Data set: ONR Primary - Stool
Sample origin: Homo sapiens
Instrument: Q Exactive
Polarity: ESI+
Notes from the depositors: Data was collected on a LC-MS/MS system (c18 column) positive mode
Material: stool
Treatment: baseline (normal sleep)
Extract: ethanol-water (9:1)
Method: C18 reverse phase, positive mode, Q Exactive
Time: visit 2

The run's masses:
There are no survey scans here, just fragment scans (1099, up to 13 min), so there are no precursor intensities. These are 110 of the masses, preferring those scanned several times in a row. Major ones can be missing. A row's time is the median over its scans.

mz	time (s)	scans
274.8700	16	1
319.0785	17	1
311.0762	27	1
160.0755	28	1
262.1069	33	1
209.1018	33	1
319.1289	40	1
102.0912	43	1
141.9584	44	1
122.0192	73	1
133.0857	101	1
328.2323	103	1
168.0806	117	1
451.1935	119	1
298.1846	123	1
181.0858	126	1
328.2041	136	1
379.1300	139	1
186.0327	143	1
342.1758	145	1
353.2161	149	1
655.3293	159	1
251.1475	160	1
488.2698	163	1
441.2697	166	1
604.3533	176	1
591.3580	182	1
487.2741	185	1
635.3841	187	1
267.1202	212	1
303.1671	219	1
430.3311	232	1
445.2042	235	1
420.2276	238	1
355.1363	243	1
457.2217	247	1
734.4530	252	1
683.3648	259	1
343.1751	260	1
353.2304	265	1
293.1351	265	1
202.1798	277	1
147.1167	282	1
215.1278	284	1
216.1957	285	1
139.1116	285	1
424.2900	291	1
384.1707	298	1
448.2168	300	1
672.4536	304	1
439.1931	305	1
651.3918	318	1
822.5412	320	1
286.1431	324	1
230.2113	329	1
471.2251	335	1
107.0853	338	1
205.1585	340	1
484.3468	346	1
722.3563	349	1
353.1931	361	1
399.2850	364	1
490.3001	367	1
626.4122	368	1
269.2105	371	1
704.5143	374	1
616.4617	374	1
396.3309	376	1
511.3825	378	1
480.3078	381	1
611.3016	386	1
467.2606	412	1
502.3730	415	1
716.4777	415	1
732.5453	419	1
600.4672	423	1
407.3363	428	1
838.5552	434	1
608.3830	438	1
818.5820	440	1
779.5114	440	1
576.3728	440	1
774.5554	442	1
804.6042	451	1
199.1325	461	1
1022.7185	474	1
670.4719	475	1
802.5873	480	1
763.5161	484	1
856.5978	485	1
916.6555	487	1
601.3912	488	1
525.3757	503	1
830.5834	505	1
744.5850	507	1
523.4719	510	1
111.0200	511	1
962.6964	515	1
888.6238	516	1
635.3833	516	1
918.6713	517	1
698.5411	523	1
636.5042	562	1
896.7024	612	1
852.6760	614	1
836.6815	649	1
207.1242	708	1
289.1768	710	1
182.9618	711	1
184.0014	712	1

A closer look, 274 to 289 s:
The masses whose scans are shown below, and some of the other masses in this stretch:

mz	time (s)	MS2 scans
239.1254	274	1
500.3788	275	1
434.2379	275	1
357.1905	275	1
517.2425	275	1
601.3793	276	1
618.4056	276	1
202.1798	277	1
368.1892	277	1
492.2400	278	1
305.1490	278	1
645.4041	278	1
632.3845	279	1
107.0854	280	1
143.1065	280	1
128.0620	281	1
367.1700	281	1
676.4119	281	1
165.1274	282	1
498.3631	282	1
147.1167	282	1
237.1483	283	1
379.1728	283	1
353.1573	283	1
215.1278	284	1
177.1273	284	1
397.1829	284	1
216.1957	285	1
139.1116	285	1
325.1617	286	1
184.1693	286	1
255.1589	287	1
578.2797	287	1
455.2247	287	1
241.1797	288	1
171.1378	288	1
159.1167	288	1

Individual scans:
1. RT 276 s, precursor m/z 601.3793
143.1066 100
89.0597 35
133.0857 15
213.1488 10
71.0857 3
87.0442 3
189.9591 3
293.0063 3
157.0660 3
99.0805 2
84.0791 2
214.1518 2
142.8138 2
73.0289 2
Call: Tentative composition C28H57O13+. (p = 0.79).
Assigned peaks: 213.1488 = C12H21O3+; 143.1066 = C8H15O2+; 89.0597 = C4H9O2+

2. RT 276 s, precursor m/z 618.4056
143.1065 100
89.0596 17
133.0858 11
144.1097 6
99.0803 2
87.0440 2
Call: Likely CCCCCC(=O)OCCOCCOCCOCCOCCOCCOCCOCCOCCOCCOCCO (C28H56O13, [M+NH4]+). (p = 0.72).
Assigned peaks: 143.1065 = C8H15O2+ from *CCOC(=O)CCCCC; 89.0596 = C4H9O2+ from *CCOCCO
Candidates for C28H56O13 [M+NH4]+, with the chance of each: 0.72 CCCCCC(=O)OCCOCCOCCOCCOCCOCCOCCOCCOCCOCCOCCO; 0.03 CCC(C)(C)C(=O)OCCOCCOCCOCCOCCOCCOCCOCCOCCOCCOCCO; 0.25 something else

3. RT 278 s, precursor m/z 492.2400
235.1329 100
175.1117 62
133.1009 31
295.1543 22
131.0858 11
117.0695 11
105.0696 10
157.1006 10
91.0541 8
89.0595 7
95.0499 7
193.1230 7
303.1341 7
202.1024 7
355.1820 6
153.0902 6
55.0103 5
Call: Small ions: 157.1006 C12H13+, 131.0858 C10H11+, 117.0695 C9H9+, 105.0696 C8H9+, 91.0541 C7H7+, 89.0595 C4H9O2+.

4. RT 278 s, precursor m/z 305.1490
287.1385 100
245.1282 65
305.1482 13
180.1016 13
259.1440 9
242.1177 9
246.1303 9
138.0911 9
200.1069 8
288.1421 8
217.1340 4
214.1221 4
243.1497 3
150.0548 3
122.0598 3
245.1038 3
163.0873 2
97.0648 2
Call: Ion C16H21N2O4+, likely [M+H]+ of C16H20N2O4; structure open. (p = 0.98). Likely class: Pyrrolines.
Assigned peaks: 305.1482 = C16H21N2O4+ precursor; 287.1385 = C16H19N2O3+ (H2O lost); 259.1440 = C15H19N2O2+ (CH2O2 lost); 245.1282 = C14H17N2O2+ (C2H4O2 lost); 242.1177 = C15H16NO2+ (CH5NO2 lost); 217.1340 = C13H17N2O+ (C3H4O3 lost); 200.1069 = C13H14NO+; 180.1016 = C10H14NO2+; 138.0911 = C8H12NO+
Candidates for C16H20N2O4 [M+H]+, with the chance of each: 0.09 CCC1=C(C=C2NC(=O)C(CCC(=O)O)=C2C)NC(=O)C1C; 0.09 CCC1C(=O)NC(C=C2NC(=O)C(CCC(=O)O)=C2C)=C1C; 0.82 something else

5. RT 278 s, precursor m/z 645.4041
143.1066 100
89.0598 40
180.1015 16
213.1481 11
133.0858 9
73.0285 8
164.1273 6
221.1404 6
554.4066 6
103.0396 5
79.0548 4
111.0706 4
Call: Tentatively CCCCCC(=O)OCCOCCOCCOCCOCCOCCOCCOCCOCCOCCOCCOCCO (C30H60O14, [M+H]+). (p = 0.58).
Assigned peaks: 213.1481 = C12H21O3+; 143.1066 = C8H15O2+; 103.0396 = C4H7O3+; 89.0598 = C4H9O2+; 79.0548 = C6H7+; 73.0285 = C3H5O2+
Candidates for C30H60O14 [M+H]+, with the chance of each: 0.58 CCCCCC(=O)OCCOCCOCCOCCOCCOCCOCCOCCOCCOCCOCCOCCO; 0.42 something else

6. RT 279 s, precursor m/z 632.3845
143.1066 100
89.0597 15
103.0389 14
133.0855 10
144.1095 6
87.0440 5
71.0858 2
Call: Ion C28H58NO14+, likely [M+NH4]+ of C28H54O14; structure open. (p = 0.97). Likely class: Carboxylic acids and derivatives.
Assigned peaks: 143.1066 = C8H15O2+; 103.0389 = C4H7O3+; 89.0597 = C4H9O2+; 87.0440 = C4H7O2+
Candidates for C28H54O14 [M+NH4]+, with the chance of each: 0.48 CCCCCC(=O)OCCOCCOCCOCCOCCOCCOCCOCCOCCOCCOCC(=O)O; 0.52 something else

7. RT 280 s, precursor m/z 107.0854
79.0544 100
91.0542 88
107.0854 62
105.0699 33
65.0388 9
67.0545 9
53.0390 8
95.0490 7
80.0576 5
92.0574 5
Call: Ion formula C8H11+; adduct and structure open. (p = 1.00).
Assigned peaks: 107.0854 = C8H11+ precursor; 91.0542 = C7H7+ (CH4 lost); 79.0544 = C6H7+ (C2H4 lost); 67.0545 = C5H7+ (C3H4 lost); 65.0388 = C5H5+ (C3H6 lost); 53.0390 = C4H5+ (C4H6 lost)

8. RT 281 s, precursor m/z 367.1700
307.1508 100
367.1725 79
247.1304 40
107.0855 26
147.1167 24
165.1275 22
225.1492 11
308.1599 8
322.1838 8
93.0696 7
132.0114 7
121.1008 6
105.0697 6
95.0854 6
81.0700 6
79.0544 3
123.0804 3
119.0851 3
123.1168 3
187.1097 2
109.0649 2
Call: Ion C17H28NaO7+, likely [M+Na]+ of C17H28O7; structure open. (p = 0.96). Likely class: Carboxylic acids and derivatives.
Assigned peaks: 367.1725 = C17H28NaO7+ precursor; 307.1508 = C15H24NaO5+ (C2H4O2 lost); 247.1304 = C13H20NaO3+; 225.1492 = C13H21O3+; 165.1275 = C11H17O+; 147.1167 = C11H15+; 121.1008 = C9H13+; 107.0855 = C8H11+; 105.0697 = C8H9+; 95.0854 = C7H11+; 93.0696 = C7H9+; 81.0700 = C6H9+

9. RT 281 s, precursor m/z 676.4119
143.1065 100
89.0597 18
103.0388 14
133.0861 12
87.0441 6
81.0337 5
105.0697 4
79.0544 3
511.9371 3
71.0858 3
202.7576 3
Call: Likely CCCCCC(=O)OCCOCCOCCOCCOCCOCCOCCOCCOCCOCCOCCOCC(=O)O (C30H58O15, [M+NH4]+). (p = 0.71). Likely class: Carboxylic acids and derivatives.
Assigned peaks: 143.1065 = C8H15O2+ from *CCOC(=O)CCCCC; 103.0388 = C4H7O3+ from *CCOCC(=O)O; 89.0597 = C4H9O2+; 87.0441 = C4H7O2+; 81.0337 = C5H5O+
Candidates for C30H58O15 [M+NH4]+, with the chance of each: 0.71 CCCCCC(=O)OCCOCCOCCOCCOCCOCCOCCOCCOCCOCCOCCOCC(=O)O; 0.29 something else

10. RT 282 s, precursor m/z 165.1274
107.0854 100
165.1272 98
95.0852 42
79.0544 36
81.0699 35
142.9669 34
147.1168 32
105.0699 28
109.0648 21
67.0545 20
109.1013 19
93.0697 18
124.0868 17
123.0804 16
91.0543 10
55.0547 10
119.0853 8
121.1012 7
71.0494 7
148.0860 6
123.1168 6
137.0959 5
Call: Ion formula C11H17O+; adduct and structure open. (p = 1.00).
Assigned peaks: 165.1272 = C11H17O+ precursor; 147.1168 = C11H15+ (H2O lost); 137.0959 = C9H13O+ (C2H4 lost); 123.1168 = C9H15+ (C2H2O lost); 123.0804 = C8H11O+ (C3H6 lost); 121.1012 = C9H13+ (C2H4O lost); 119.0853 = C9H11+ (C2H6O lost); 109.1013 = C8H13+ (C3H4O lost); 109.0648 = C7H9O+ (C4H8 lost); 107.0854 = C8H11+ (C3H6O lost); 105.0699 = C8H9+ (C3H8O lost); 95.0852 = C7H11+ (C4H6O lost); 93.0697 = C7H9+ (C4H8O lost); 91.0543 = C7H7+ (C4H10O lost); 81.0699 = C6H9+ (C5H8O lost); 79.0544 = C6H7+ (C5H10O lost); 71.0494 = C4H7O+ (C7H10 lost); 67.0545 = C5H7+ (C6H10O lost); 55.0547 = C4H7+

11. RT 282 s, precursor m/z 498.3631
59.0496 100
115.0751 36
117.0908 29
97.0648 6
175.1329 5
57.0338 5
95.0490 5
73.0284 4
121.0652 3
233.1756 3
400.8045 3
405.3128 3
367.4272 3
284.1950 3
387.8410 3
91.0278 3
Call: Ion C24H52NO9+, likely [M+NH4]+ of C24H48O9; structure open. (p = 0.87). Likely class: Organooxygen compounds.
Assigned peaks: 175.1329 = C9H19O3+; 117.0908 = C6H13O2+; 115.0751 = C6H11O2+; 97.0648 = C6H9O+; 95.0490 = C6H7O+; 59.0496 = C3H7O+; 57.0338 = C3H5O+

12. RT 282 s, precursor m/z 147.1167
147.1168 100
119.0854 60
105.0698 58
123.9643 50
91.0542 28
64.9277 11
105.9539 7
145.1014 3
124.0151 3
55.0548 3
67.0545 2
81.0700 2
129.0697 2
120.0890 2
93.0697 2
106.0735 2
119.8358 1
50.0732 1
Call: Tentative composition C11H15+. (p = 0.89).
Assigned peaks: 147.1168 = C11H15+ precursor; 119.0854 = C9H11+ (C2H4 lost); 105.0698 = C8H9+ (C3H6 lost); 91.0542 = C7H7+ (C4H8 lost); 55.0548 = C4H7+ (C7H8 lost)

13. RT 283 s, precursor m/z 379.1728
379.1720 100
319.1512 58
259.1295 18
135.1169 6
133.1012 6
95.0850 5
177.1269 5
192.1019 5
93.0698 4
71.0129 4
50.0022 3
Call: Tentative composition C18H28NaO7+. (p = 0.57).
Assigned peaks: 379.1720 = C18H28NaO7+ precursor; 319.1512 = C16H24NaO5+ (C2H4O2 lost); 259.1295 = C14H20NaO3+; 177.1269 = C12H17O+; 135.1169 = C10H15+; 95.0850 = C7H11+; 93.0698 = C7H9+; 71.0129 = C3H3O2+

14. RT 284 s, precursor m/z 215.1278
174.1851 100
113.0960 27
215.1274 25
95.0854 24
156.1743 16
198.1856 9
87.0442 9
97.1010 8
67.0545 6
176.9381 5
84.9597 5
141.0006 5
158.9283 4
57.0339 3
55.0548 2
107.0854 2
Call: Tentative composition C11H19O4+. This ion alone may not settle the call. Some main peaks are unassigned, so the spectrum may be mixed.

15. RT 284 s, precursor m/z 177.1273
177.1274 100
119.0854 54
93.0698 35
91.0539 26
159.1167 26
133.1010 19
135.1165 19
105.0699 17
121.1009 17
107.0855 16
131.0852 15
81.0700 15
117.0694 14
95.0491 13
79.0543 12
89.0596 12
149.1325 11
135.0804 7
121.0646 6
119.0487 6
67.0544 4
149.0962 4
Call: Ion formula C12H17O+; adduct and structure open. (p = 1.00).
Assigned peaks: 177.1274 = C12H17O+ precursor; 159.1167 = C12H15+ (H2O lost); 149.1325 = C11H17+ (CO lost); 149.0962 = C10H13O+ (C2H4 lost); 135.1165 = C10H15+ (C2H2O lost); 135.0804 = C9H11O+ (C3H6 lost); 131.0852 = C10H11+ (C2H6O lost); 121.1009 = C9H13+ (C3H4O lost); 121.0646 = C8H9O+ (C4H8 lost); 119.0854 = C9H11+ (C3H6O lost); 119.0487 = C8H7O+ (C4H10 lost); 117.0694 = C9H9+ (C3H8O lost); 107.0855 = C8H11+ (C4H6O lost); 105.0699 = C8H9+ (C4H8O lost); 95.0491 = C6H7O+ (C6H10 lost); 93.0698 = C7H9+ (C5H8O lost); 91.0539 = C7H7+ (C5H10O lost); 81.0700 = C6H9+ (C6H8O lost); 79.0543 = C6H7+ (C6H10O lost); 67.0544 = C5H7+

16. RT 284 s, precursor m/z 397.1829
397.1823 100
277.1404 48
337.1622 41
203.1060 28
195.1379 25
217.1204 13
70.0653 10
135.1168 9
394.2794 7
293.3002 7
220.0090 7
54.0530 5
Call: Neutral losses: C2H4O2 to 337.1622, C6H12O6 to 217.1204. Small ions: 135.1168 C10H15+, 70.0653 C4H8N+. Possible markers: 70.0653 (proline immonium).

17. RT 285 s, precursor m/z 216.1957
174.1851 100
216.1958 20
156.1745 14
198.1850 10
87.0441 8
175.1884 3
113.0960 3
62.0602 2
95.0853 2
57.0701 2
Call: Ion formula C12H26NO2+; adduct and structure open. (p = 1.00). Likely class: Carboxylic acids and derivatives.
Assigned peaks: 216.1958 = C12H26NO2+ precursor; 198.1850 = C12H24NO+ (H2O lost); 174.1851 = C10H24NO+ (C2H2O lost); 156.1745 = C10H22N+ (C2H4O2 lost); 87.0441 = C4H7O2+

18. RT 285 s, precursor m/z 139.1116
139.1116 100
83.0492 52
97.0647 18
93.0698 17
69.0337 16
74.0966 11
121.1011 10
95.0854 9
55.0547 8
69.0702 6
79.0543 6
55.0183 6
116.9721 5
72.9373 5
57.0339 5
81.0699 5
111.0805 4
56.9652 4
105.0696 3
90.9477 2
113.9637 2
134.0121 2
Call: Ion formula C9H15O+; adduct and structure open. (p = 0.99).
Assigned peaks: 139.1116 = C9H15O+ precursor; 121.1011 = C9H13+ (H2O lost); 111.0805 = C7H11O+ (C2H4 lost); 105.0696 = C8H9+; 97.0647 = C6H9O+ (C3H6 lost); 95.0854 = C7H11+ (C2H4O lost); 93.0698 = C7H9+ (C2H6O lost); 83.0492 = C5H7O+ (C4H8 lost); 81.0699 = C6H9+ (C3H6O lost); 79.0543 = C6H7+ (C3H8O lost); 69.0702 = C5H9+ (C4H6O lost); 69.0337 = C4H5O+ (C5H10 lost); 57.0339 = C3H5O+ (C6H10 lost); 55.0547 = C4H7+ (C5H8O lost); 55.0183 = C3H3O+ (C6H12 lost)

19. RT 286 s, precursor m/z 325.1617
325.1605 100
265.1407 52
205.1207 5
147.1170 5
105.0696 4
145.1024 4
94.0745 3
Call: Ion formula C15H26NaO6+; adduct and structure open. (p = 0.92).
Assigned peaks: 325.1605 = C15H26NaO6+ precursor; 265.1407 = C13H22NaO4+ (C2H4O2 lost); 205.1207 = C11H18NaO2+; 147.1170 = C11H15+; 105.0696 = C8H9+

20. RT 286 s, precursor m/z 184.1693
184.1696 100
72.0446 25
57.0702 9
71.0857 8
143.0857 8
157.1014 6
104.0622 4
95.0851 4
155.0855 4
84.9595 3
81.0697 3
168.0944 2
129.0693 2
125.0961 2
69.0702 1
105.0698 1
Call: Ion C11H22NO+, likely [M+H]+ of C11H21NO; structure open. (p = 0.98).
Assigned peaks: 184.1696 = C11H22NO+ precursor; 125.0961 = C8H13O+ (C3H9N lost); 95.0851 = C7H11+ (C4H11NO lost); 81.0697 = C6H9+; 72.0446 = C3H6NO+; 71.0857 = C5H11+; 69.0702 = C5H9+; 57.0702 = C4H9+
Candidates for C11H21NO [M+H]+, with the chance of each: 0.34 1-octylazetidin-2-one, CCCCCCCCN1CCC1=O; 0.08 3-octoxypropanenitrile, CCCCCCCCOCCC#N; 0.07 3-(2-ethylhexoxy)propanenitrile, CCCCC(CC)COCCC#N; 0.51 something else

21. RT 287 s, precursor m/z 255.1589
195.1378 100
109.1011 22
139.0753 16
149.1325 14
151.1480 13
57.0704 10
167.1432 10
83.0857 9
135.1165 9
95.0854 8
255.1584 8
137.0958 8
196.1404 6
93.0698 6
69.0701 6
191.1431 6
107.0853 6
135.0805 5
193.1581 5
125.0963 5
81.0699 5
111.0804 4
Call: Ion C14H23O4+, likely [M+H]+ of C14H22O4; structure open. (p = 0.90).
Assigned peaks: 255.1584 = C14H23O4+ precursor; 195.1378 = C12H19O2+ (C2H4O2 lost); 193.1581 = C13H21O+ (CH2O3 lost); 191.1431 = C13H19O+ (CH2O2 + H2O lost); 167.1432 = C11H19O+ (C3H4O3 lost); 151.1480 = C11H19+; 149.1325 = C11H17+; 139.0753 = C8H11O2+; 137.0958 = C9H13O+; 135.1165 = C10H15+; 135.0805 = C9H11O+; 125.0963 = C8H13O+; 111.0804 = C7H11O+; 109.1011 = C8H13+; 107.0853 = C8H11+; 95.0854 = C7H11+; 93.0698 = C7H9+; 83.0857 = C6H11+; 81.0699 = C6H9+; 69.0701 = C5H9+; 57.0704 = C4H9+

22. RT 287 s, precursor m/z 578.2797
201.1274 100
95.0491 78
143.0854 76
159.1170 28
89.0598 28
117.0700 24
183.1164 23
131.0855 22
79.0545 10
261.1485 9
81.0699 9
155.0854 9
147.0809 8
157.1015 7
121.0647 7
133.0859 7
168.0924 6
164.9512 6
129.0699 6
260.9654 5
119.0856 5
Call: Ion C26H44NO13+, likely [M+NH4]+ of C26H40O13; structure open. (p = 0.85).
Assigned peaks: 261.1485 = C16H21O3+; 201.1274 = C14H17O+; 183.1164 = C14H15+; 159.1170 = C12H15+; 157.1015 = C12H13+; 155.0854 = C12H11+; 147.0809 = C10H11O+; 143.0854 = C11H11+; 131.0855 = C10H11+; 129.0699 = C10H9+; 121.0647 = C8H9O+; 119.0856 = C9H11+; 117.0700 = C9H9+; 95.0491 = C6H7O+; 89.0598 = C4H9O2+; 81.0699 = C6H9+; 79.0545 = C6H7+

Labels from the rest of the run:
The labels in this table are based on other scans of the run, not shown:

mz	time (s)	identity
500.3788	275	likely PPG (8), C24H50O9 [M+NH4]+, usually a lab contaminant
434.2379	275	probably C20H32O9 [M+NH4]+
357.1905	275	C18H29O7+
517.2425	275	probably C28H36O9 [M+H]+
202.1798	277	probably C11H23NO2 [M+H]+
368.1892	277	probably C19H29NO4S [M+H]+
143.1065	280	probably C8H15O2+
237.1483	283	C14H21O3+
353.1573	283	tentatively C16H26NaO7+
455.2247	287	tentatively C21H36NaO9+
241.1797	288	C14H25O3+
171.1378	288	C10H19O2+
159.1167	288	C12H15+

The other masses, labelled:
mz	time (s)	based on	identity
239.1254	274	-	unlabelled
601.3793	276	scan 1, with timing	probably [M+H]+ of the molecule that gives 618.4056 (likely CCCCCC(=O)OCCOCCOCCOCCOCCOCCOCCOCCOCCOCCOCCO), usually a lab contaminant
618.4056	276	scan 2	likely CCCCCC(=O)OCCOCCOCCOCCOCCOCCOCCOCCOCCOCCOCCO, C28H56O13 [M+NH4]+, usually a lab contaminant
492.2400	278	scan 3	unlabelled
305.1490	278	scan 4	probably C16H20N2O4 [M+H]+
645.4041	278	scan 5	tentatively CCCCCC(=O)OCCOCCOCCOCCOCCOCCOCCOCCOCCOCCOCCOCCO, C30H60O14 [M+H]+, usually a lab contaminant
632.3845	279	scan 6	probably C28H54O14 [M+NH4]+
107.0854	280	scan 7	C8H11+
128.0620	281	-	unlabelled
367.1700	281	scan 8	probably C17H28O7 [M+Na]+
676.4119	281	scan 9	likely CCCCCC(=O)OCCOCCOCCOCCOCCOCCOCCOCCOCCOCCOCCOCC(=O)O, C30H58O15 [M+NH4]+, usually a lab contaminant
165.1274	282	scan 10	C11H17O+
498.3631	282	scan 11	probably C24H48O9 [M+NH4]+
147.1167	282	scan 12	tentatively C11H15+
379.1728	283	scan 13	tentatively C18H28NaO7+
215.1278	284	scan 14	tentatively C11H19O4+ (the spectrum may be mixed)
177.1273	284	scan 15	C12H17O+
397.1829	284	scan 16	unlabelled
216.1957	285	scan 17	C12H26NO2+
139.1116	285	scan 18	C9H15O+
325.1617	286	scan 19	C15H26NaO6+
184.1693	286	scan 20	probably C11H21NO [M+H]+
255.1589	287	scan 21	probably C14H22O4 [M+H]+
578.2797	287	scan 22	probably C26H40O13 [M+NH4]+

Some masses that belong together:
- At 276 s, 2 masses probably come from one molecule, likely CCCCCC(=O)OCCOCCOCCOCCOCCOCCOCCOCCOCCOCCOCCO (C28H56O13), usually a lab contaminant: 618.4056 [M+NH4]+ and 601.3793 [M+H]+.